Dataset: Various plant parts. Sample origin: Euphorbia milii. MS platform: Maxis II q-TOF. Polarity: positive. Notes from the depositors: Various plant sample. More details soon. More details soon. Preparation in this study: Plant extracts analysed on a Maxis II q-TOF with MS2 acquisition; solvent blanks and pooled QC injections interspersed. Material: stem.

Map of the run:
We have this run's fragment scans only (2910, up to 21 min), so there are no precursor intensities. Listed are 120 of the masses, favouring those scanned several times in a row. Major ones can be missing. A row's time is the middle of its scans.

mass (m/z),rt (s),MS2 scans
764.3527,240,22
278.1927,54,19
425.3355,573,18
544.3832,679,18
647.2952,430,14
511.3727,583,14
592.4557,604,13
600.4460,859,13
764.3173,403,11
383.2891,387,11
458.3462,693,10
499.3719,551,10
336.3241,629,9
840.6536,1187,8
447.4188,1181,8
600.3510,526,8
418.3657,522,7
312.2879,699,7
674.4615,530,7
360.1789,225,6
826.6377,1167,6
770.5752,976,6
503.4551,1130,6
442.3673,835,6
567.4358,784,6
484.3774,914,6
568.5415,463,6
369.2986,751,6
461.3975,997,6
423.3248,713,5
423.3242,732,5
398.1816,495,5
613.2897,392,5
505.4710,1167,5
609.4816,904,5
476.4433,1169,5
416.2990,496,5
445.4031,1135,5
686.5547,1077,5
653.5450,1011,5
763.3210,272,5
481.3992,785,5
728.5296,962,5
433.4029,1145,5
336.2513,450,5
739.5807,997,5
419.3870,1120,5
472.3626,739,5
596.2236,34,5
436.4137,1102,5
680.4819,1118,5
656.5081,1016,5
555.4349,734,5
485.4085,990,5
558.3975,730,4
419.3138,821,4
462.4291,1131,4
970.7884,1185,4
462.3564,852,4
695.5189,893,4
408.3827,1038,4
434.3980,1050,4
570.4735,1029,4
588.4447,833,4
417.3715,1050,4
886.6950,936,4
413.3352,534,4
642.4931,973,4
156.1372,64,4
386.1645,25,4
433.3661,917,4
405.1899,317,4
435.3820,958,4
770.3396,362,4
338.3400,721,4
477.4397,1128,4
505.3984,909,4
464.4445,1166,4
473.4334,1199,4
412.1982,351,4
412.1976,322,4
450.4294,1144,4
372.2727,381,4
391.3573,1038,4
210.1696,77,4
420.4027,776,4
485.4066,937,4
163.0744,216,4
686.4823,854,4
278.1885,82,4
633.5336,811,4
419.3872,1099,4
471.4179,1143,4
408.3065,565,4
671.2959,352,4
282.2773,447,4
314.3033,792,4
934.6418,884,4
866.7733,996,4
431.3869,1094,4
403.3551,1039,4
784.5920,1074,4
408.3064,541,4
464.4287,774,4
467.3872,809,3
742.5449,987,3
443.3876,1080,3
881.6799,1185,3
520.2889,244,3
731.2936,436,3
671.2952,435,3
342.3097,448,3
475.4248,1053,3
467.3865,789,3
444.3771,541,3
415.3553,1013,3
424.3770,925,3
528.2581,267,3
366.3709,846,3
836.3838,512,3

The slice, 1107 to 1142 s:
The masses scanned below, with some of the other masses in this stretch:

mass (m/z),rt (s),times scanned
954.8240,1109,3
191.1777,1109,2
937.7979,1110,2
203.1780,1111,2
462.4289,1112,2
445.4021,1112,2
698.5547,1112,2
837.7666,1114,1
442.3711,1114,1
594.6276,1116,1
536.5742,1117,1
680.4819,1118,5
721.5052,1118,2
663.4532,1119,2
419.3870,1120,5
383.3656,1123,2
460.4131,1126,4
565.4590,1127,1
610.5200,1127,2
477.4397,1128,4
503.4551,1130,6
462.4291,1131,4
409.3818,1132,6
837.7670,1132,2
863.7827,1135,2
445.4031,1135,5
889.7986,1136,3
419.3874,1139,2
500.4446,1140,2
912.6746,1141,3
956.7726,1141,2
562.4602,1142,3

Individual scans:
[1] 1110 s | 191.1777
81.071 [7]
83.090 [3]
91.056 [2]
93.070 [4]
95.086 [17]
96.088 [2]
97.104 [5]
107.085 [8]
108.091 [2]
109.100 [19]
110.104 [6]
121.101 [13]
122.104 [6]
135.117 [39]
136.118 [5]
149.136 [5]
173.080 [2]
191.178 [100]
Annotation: The ion is C14H23+.
Annotated peaks:
- 191.178 C14H23+ (precursor)
- 135.117 C10H15+ (loss of C4H8)
- 121.101 C9H13+ (loss of C5H10)
- 109.100 C8H13+ (loss of C6H10)
- 107.085 C8H11+ (loss of C6H12)
- 95.086 C7H11+ (loss of C7H12)
- 93.070 C7H9+ (loss of C7H14)
- 81.071 C6H9+

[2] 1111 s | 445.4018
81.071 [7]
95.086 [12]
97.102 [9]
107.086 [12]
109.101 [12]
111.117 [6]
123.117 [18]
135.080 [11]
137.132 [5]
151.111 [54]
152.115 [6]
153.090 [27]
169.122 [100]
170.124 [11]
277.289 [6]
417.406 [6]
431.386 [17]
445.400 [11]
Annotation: Ion formula probably C30H53O2+.
Annotated peaks:
- 445.400 C30H53O2+ (precursor)
- 431.386 C29H51O2+ (loss of CH2)
- 417.406 C29H53O+ (loss of CO)
- 277.289 C20H37+
- 169.122 C10H17O2+
- 153.090 C9H13O2+
- 151.111 C10H15O+
- 137.132 C10H17+
- 135.080 C9H11O+
- 123.117 C9H15+
- 111.117 C8H15+
- 109.101 C8H13+
- 107.086 C8H11+
- 97.102 C7H13+
- 95.086 C7H11+
- 81.071 C6H9+

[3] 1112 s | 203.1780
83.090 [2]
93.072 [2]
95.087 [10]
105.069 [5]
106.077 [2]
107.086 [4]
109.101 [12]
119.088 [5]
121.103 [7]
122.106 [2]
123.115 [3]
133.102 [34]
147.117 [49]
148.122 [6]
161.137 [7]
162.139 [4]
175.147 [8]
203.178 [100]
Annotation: The ion is C15H23+.
Annotated peaks:
- 203.178 C15H23+ (precursor)
- 175.147 C13H19+ (loss of C2H4)
- 147.117 C11H15+ (loss of C4H8)
- 133.102 C10H13+ (loss of C5H10)
- 123.115 C9H15+ (loss of C6H8)
- 109.101 C8H13+ (loss of C7H10)
- 107.086 C8H11+ (loss of C7H12)
- 105.069 C8H9+ (loss of C7H14)
- 95.087 C7H11+

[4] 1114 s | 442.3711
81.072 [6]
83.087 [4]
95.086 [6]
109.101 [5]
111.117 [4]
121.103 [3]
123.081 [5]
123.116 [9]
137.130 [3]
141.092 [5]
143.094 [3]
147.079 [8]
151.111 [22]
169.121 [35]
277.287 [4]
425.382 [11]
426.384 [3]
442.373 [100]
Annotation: Low-mass fragments fit 121.103 C9H13+, 111.117 C8H15+, 95.086 C7H11+, 83.087 C6H11+. No confident formula. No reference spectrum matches.

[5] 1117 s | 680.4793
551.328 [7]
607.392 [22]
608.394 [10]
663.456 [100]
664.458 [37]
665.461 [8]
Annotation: The ion is C42H67NO4P+. Another ion of the same compound would help confirm this.
Annotated peaks:
- 663.456 C42H64O4P+ (loss of NH3)
- 607.392 C38H56O4P+ (loss of C4H11N)
- 551.328 C34H48O4P+

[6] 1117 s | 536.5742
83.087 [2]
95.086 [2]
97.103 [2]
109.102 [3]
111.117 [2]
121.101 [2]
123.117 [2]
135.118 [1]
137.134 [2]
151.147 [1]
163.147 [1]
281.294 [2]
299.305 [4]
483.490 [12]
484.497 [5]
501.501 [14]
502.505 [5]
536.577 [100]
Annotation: Low-mass fragments fit 137.134 C10H17+, 135.118 C10H15+, 111.117 C8H15+, 109.102 C8H13+, 97.103 C7H13+, 95.086 C7H11+, 83.087 C6H11+. No confident formula. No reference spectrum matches.

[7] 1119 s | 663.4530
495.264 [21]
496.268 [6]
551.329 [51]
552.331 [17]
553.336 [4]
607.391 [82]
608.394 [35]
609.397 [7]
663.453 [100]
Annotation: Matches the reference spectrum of Tris(2,4-di-tert-butylphenyl)phosphate. Formula C42H63O4P, ion [M+H]+, structure CC(C)(C)c1ccc(OP(=O)(Oc2ccc(C(C)(C)C)cc2C(C)(C)C)Oc2ccc(C(C)(C)C)cc2C(C)(C)C)c(C(C)(C)C)c1. (Organic acids and derivatives > Organic phosphoric acids and derivatives).
Annotated peaks:
- 663.453 C42H64O4P+ (precursor)
- 607.391 C38H56O4P+ (loss of C4H8)
- 551.329 C34H48O4P+
- 495.264 C30H40O4P+

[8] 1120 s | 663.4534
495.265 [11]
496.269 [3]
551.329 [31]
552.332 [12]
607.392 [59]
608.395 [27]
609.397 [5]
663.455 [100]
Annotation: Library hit: Tris(2,4-di-tert-butylphenyl)phosphate; C42H63O4P; [M+H]+; CC(C)(C)c1ccc(OP(=O)(Oc2ccc(C(C)(C)C)cc2C(C)(C)C)Oc2ccc(C(C)(C)C)cc2C(C)(C)C)c(C(C)(C)C)c1. Class: Organic phosphoric acids and derivatives.
Annotated peaks:
- 663.455 C42H64O4P+ (precursor)
- 607.392 C38H56O4P+ (loss of C4H8)
- 551.329 C34H48O4P+
- 495.265 C30H40O4P+

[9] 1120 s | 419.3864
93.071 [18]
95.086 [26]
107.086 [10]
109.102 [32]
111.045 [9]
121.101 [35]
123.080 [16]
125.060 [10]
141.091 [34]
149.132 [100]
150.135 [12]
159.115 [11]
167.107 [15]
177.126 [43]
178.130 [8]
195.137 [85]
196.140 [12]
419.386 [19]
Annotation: Tentative formulas, best first: C28H51O2+ 0.61. Assuming C28H51O2+: fragments: 195.137 C12H19O2+, 177.126 C12H17O+, 167.107 C10H15O2+, 159.115 C12H15+, 149.132 C11H17+, 141.091 C8H13O2+, 125.060 C7H9O2+, 123.080 C8H11O+, 121.101 C9H13+, 111.045 C6H7O2+, 109.102 C8H13+, 107.086 C8H11+, 95.086 C7H11+, 93.071 C7H9+. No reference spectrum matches.

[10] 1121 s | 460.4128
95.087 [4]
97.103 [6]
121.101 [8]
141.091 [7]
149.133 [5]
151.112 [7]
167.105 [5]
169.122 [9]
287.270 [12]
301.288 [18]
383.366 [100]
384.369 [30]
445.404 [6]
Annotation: Likely formula C30H50O2 ([M+NH4]+, ion C30H54NO2+). Class: Steroids and steroid derivatives.
Annotated peaks:
- 383.366 C28H47+ (loss of C2H7NO2)
- 301.288 C22H37+
- 287.270 C21H35+
- 169.122 C10H17O2+
- 167.105 C10H15O2+
- 151.112 C10H15O+
- 149.133 C11H17+
- 141.091 C8H13O2+
- 121.101 C9H13+
- 97.103 C7H13+
- 95.087 C7H11+
Chance of each structure for C30H50O2 [M+NH4]+:
- Campesteryl acetate, CC(=O)OC1CCC2(C)C(=CCC3C2CCC2(C)C(C(C)CCC(C)C(C)C)CCC32)C1 19%
- none of these 81%

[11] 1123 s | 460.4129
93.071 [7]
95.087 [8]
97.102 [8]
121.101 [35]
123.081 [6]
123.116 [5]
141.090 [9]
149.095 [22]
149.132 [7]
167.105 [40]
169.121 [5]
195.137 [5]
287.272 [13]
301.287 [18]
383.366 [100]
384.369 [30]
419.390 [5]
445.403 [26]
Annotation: Likely formula C30H50O2 ([M+NH4]+, ion C30H54NO2+). Class: Steroids and steroid derivatives.
Annotated peaks:
- 419.390 C28H51O2+ (loss of C2H3N)
- 383.366 C28H47+ (loss of C2H7NO2)
- 301.287 C22H37+
- 287.272 C21H35+
- 195.137 C12H19O2+
- 169.121 C10H17O2+
- 167.105 C10H15O2+
- 149.132 C11H17+
- 149.095 C10H13O+
- 141.090 C8H13O2+
- 123.116 C9H15+
- 123.081 C8H11O+
- 121.101 C9H13+
- 97.102 C7H13+
- 95.087 C7H11+
- 93.071 C7H9+
Chance of each structure for C30H50O2 [M+NH4]+:
- Campesteryl acetate, CC(=O)OC1CCC2(C)C(=CCC3C2CCC2(C)C(C(C)CCC(C)C(C)C)CCC32)C1 19%
- none of these 81%

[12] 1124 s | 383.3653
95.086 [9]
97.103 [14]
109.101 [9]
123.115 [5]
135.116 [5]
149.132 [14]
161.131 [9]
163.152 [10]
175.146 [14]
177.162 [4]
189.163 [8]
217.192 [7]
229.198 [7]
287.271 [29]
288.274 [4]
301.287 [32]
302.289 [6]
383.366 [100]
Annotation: Ion formula probably C28H47+.
Annotated peaks:
- 383.366 C28H47+ (precursor)
- 301.287 C22H37+ (loss of C6H10)
- 287.271 C21H35+ (loss of C7H12)
- 189.163 C14H21+
- 177.162 C13H21+
- 175.146 C13H19+
- 161.131 C12H17+
- 149.132 C11H17+
- 135.116 C10H15+
- 123.115 C9H15+
- 109.101 C8H13+
- 95.086 C7H11+

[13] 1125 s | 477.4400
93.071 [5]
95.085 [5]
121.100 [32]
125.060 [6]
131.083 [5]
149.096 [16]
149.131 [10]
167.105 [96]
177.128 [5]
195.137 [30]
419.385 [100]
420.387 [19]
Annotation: The ion is C30H57N2O2+. Another ion of the same compound would help confirm this.
Annotated peaks:
- 419.385 C28H51O2+ (loss of C2H6N2)
- 195.137 C12H19O2+
- 177.128 C12H17O+
- 167.105 C10H15O2+
- 149.131 C11H17+
- 149.096 C10H13O+
- 131.083 C5H11N2O2+
- 125.060 C7H9O2+
- 121.100 C9H13+
- 95.085 C7H11+
- 93.071 C7H9+

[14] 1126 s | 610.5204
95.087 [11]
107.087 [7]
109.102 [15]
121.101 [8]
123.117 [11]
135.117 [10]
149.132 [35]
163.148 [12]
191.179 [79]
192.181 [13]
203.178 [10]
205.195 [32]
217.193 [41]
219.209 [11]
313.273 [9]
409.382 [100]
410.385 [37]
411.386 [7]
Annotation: Likely formula C40H64O3 ([M+NH4]+, ion C40H68NO3+). Class: Prenol lipids.
Annotated peaks:
- 409.382 C30H49+
- 313.273 C19H37O3+
- 219.209 C16H27+
- 217.193 C16H25+
- 205.195 C15H25+
- 203.178 C15H23+
- 191.179 C14H23+
- 163.148 C12H19+
- 149.132 C11H17+
- 135.117 C10H15+
- 123.117 C9H15+
- 121.101 C9H13+
- 109.102 C8H13+
- 107.087 C8H11+
- 95.087 C7H11+

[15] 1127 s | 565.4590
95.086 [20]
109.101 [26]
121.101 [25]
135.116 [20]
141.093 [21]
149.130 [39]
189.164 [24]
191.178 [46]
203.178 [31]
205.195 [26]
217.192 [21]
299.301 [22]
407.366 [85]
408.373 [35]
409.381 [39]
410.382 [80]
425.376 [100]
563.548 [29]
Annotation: Ion formula probably C38H61O3+. Another ion of the same compound would help confirm this.
Annotated peaks:
- 425.376 C30H49O+
- 409.381 C30H49+
- 407.366 C30H47+
- 205.195 C15H25+
- 203.178 C15H23+
- 191.178 C14H23+
- 189.164 C14H21+
- 149.130 C11H17+
- 141.093 C8H13O2+
- 135.116 C10H15+
- 121.101 C9H13+
- 109.101 C8H13+
- 95.086 C7H11+

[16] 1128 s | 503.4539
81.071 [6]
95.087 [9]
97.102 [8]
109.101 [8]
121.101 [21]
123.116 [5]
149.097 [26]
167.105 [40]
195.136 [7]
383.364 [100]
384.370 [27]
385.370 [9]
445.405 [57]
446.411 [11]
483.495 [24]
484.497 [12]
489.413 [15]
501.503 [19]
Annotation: Low-mass fragments fit 97.102 C7H13+, 81.071 C6H9+. No confident formula. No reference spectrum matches.

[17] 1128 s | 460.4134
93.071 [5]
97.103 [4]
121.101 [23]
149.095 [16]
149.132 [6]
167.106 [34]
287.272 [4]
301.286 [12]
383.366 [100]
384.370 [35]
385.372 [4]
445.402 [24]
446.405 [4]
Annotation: Likely formula C30H50O2 ([M+NH4]+, ion C30H54NO2+). Class: Steroids and steroid derivatives.
Annotated peaks:
- 383.366 C28H47+ (loss of C2H7NO2)
- 301.286 C22H37+
- 287.272 C21H35+
- 167.106 C10H15O2+
- 149.132 C11H17+
- 149.095 C10H13O+
- 121.101 C9H13+
- 97.103 C7H13+
- 93.071 C7H9+
Chance of each structure for C30H50O2 [M+NH4]+:
- Campesteryl acetate, CC(=O)OC1CCC2(C)C(=CCC3C2CCC2(C)C(C(C)CCC(C)C(C)C)CCC32)C1 19%
- none of these 81%

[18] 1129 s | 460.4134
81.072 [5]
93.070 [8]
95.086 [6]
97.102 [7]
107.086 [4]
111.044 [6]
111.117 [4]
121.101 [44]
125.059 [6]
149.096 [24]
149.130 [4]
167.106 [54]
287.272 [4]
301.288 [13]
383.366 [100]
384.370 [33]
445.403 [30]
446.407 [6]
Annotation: Likely formula C30H50O2 ([M+NH4]+, ion C30H54NO2+). Class: Steroids and steroid derivatives.
Annotated peaks:
- 383.366 C28H47+ (loss of C2H7NO2)
- 301.288 C22H37+
- 287.272 C21H35+
- 167.106 C10H15O2+
- 149.130 C11H17+
- 149.096 C10H13O+
- 125.059 C7H9O2+
- 121.101 C9H13+
- 111.117 C8H15+
- 111.044 C6H7O2+
- 107.086 C8H11+
- 97.102 C7H13+
- 95.086 C7H11+
- 93.070 C7H9+
Chance of each structure for C30H50O2 [M+NH4]+:
- Campesteryl acetate, CC(=O)OC1CCC2(C)C(=CCC3C2CCC2(C)C(C(C)CCC(C)C(C)C)CCC32)C1 19%
- none of these 81%

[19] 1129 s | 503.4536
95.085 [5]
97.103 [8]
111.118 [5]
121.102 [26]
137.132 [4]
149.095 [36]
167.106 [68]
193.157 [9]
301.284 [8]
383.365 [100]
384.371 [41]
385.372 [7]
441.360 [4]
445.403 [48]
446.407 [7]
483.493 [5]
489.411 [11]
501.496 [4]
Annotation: Low-mass fragments fit 121.102 C9H13+. Tentative formulas, best first: C32H59N2O2+ 0.12. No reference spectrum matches.

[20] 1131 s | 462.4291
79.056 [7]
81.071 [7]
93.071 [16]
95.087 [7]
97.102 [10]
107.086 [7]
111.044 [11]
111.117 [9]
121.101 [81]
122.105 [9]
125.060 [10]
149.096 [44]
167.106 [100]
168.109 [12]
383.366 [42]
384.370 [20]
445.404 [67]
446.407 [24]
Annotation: Level 4: C30H56NO2+.
Annotated peaks:
- 445.404 C30H53O2+ (loss of NH3)
- 383.366 C28H47+
- 167.106 C10H15O2+
- 149.096 C10H13O+
- 125.060 C7H9O2+
- 121.101 C9H13+
- 111.117 C8H15+
- 111.044 C6H7O2+
- 107.086 C8H11+
- 97.102 C7H13+
- 95.087 C7H11+
- 93.071 C7H9+
- 81.071 C6H9+

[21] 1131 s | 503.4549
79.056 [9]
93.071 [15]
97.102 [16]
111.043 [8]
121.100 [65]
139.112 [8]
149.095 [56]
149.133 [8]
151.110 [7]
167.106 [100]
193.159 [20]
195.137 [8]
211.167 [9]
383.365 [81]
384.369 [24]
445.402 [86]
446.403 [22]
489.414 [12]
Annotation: Ion formula probably C32H59N2O2+. Another ion of the same compound would help confirm this.
Annotated peaks:
- 445.402 C30H53O2+ (loss of C2H6N2)
- 211.167 C13H23O2+
- 195.137 C12H19O2+
- 193.159 C13H21O+
- 167.106 C10H15O2+
- 151.110 C10H15O+
- 149.133 C11H17+
- 149.095 C10H13O+
- 139.112 C9H15O+
- 121.100 C9H13+
- 111.043 C6H7O2+
- 97.102 C7H13+
- 93.071 C7H9+

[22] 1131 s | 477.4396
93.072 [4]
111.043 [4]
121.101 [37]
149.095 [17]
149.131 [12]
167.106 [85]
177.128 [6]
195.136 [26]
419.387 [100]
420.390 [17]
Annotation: The ion is C30H57N2O2+. Another ion of the same compound would help confirm this.
Annotated peaks:
- 419.387 C28H51O2+ (loss of C2H6N2)
- 195.136 C12H19O2+
- 177.128 C12H17O+
- 167.106 C10H15O2+
- 149.131 C11H17+
- 149.095 C10H13O+
- 121.101 C9H13+
- 111.043 C6H7O2+
- 93.072 C7H9+

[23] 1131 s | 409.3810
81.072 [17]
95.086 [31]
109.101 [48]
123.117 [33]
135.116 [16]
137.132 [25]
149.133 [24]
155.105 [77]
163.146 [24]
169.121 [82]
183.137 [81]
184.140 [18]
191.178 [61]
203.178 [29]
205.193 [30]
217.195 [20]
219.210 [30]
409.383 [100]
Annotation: The ion is C30H49+.
Annotated peaks:
- 409.383 C30H49+ (precursor)
- 219.210 C16H27+
- 217.195 C16H25+
- 205.193 C15H25+
- 203.178 C15H23+
- 191.178 C14H23+
- 163.146 C12H19+
- 149.133 C11H17+
- 137.132 C10H17+
- 135.116 C10H15+
- 123.117 C9H15+
- 109.101 C8H13+
- 95.086 C7H11+
- 81.072 C6H9+

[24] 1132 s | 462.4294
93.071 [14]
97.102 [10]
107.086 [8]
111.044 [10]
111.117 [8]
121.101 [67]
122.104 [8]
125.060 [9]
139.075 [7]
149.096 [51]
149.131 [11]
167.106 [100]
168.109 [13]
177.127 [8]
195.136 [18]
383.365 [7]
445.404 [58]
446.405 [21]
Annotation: Precursor ion composition C30H56NO2+; no structure assigned.
Annotated peaks:
- 445.404 C30H53O2+ (loss of NH3)
- 383.365 C28H47+
- 195.136 C12H19O2+
- 177.127 C12H17O+
- 167.106 C10H15O2+
- 149.131 C11H17+
- 149.096 C10H13O+
- 139.075 C8H11O2+
- 125.060 C7H9O2+
- 121.101 C9H13+
- 111.117 C8H15+
- 111.044 C6H7O2+
- 107.086 C8H11+
- 97.102 C7H13+
- 93.071 C7H9+

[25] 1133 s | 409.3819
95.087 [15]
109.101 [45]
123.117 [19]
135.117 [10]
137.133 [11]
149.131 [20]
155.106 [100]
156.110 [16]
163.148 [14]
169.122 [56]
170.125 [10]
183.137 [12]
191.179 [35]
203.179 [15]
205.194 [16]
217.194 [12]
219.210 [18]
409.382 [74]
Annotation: The ion is C30H49+.
Annotated peaks:
- 409.382 C30H49+ (precursor)
- 219.210 C16H27+
- 217.194 C16H25+
- 205.194 C15H25+
- 203.179 C15H23+
- 191.179 C14H23+
- 163.148 C12H19+
- 149.131 C11H17+
- 137.133 C10H17+
- 135.117 C10H15+
- 123.117 C9H15+
- 109.101 C8H13+
- 95.087 C7H11+

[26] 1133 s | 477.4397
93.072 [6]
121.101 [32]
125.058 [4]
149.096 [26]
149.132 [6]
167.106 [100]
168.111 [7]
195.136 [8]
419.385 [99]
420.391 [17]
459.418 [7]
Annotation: The ion is C30H57N2O2+. Another ion of the same compound would help confirm this.
Annotated peaks:
- 419.385 C28H51O2+ (loss of C2H6N2)
- 195.136 C12H19O2+
- 167.106 C10H15O2+
- 149.132 C11H17+
- 149.096 C10H13O+
- 125.058 C7H9O2+
- 121.101 C9H13+

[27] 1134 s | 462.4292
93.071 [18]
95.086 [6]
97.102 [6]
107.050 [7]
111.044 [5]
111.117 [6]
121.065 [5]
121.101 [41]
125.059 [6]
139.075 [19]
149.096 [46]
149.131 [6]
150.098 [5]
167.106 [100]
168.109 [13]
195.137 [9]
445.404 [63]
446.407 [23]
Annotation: Level 4: C30H56NO2+.
Annotated peaks:
- 445.404 C30H53O2+ (loss of NH3)
- 195.137 C12H19O2+
- 167.106 C10H15O2+
- 149.131 C11H17+
- 149.096 C10H13O+
- 139.075 C8H11O2+
- 125.059 C7H9O2+
- 121.101 C9H13+
- 121.065 C8H9O+
- 111.117 C8H15+
- 111.044 C6H7O2+
- 107.050 C7H7O+
- 97.102 C7H13+
- 95.086 C7H11+
- 93.071 C7H9+

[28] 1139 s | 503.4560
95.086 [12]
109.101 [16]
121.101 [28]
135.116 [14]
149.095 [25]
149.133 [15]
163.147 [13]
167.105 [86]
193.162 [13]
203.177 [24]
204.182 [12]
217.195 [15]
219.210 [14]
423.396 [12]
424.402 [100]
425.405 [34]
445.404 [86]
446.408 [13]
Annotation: Tentative formulas, best first: C32H59N2O2+ 0.39. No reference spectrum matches.

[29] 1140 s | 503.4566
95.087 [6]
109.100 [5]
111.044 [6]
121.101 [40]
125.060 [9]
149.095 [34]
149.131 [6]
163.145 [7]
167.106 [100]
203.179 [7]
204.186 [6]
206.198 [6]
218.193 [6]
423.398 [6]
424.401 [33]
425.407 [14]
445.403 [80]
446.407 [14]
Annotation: Ion formula probably C32H59N2O2+. Another ion of the same compound would help confirm this.
Annotated peaks:
- 445.403 C30H53O2+ (loss of C2H6N2)
- 203.179 C15H23+
- 167.106 C10H15O2+
- 163.145 C7H19N2O2+
- 149.131 C11H17+
- 149.095 C10H13O+
- 125.060 C7H9O2+
- 121.101 C9H13+
- 111.044 C6H7O2+
- 109.100 C8H13+
- 95.087 C7H11+

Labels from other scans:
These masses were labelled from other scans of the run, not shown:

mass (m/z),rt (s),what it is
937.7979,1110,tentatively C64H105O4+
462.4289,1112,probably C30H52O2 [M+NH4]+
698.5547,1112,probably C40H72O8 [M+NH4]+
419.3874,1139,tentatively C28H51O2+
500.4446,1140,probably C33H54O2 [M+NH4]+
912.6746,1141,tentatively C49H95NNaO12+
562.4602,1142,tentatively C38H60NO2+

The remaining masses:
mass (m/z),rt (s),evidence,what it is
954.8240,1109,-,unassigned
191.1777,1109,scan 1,C14H23+
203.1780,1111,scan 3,C15H23+
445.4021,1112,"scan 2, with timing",probably [M+H]+ of the molecule that gives 462.4289 (C30H52O2)
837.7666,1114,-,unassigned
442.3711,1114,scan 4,unassigned
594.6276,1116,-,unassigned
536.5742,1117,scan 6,unassigned
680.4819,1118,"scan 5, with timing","probably [M+NH4]+ of the molecule that gives 663.4532 (putatively Tris(2,4-di-tert-butylphenyl)phosphate), usually a lab contaminant"
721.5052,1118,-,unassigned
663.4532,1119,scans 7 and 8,"putatively Tris(2,4-di-tert-butylphenyl)phosphate, C42H63O4P [M+H]+, usually a lab contaminant"
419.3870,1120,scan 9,unassigned
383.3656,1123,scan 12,tentatively C28H47+
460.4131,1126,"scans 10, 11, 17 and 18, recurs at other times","probably C30H50O2 [M+NH4]+ (perhaps background, or a peak's tail)"
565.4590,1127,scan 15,tentatively C38H61O3+
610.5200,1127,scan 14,probably C40H64O3 [M+NH4]+
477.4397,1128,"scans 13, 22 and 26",probably C30H57N2O2+
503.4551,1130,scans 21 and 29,tentatively C32H59N2O2+
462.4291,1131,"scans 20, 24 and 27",C30H56NO2+
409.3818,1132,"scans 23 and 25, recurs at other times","C30H49+ (perhaps background, or a peak's tail)"
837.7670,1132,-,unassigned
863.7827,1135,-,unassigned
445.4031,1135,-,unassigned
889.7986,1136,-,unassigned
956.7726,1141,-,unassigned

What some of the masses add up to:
- At 1112 s, 2 masses probably come from one molecule, C30H52O2: 462.4289 [M+NH4]+ and 445.4021 [M+H]+.
- At 1119 s, 2 masses probably come from one molecule, putatively Tris(2,4-di-tert-butylphenyl)phosphate (C42H63O4P), usually a lab contaminant: 663.4532 [M+H]+ and 680.4819 [M+NH4]+.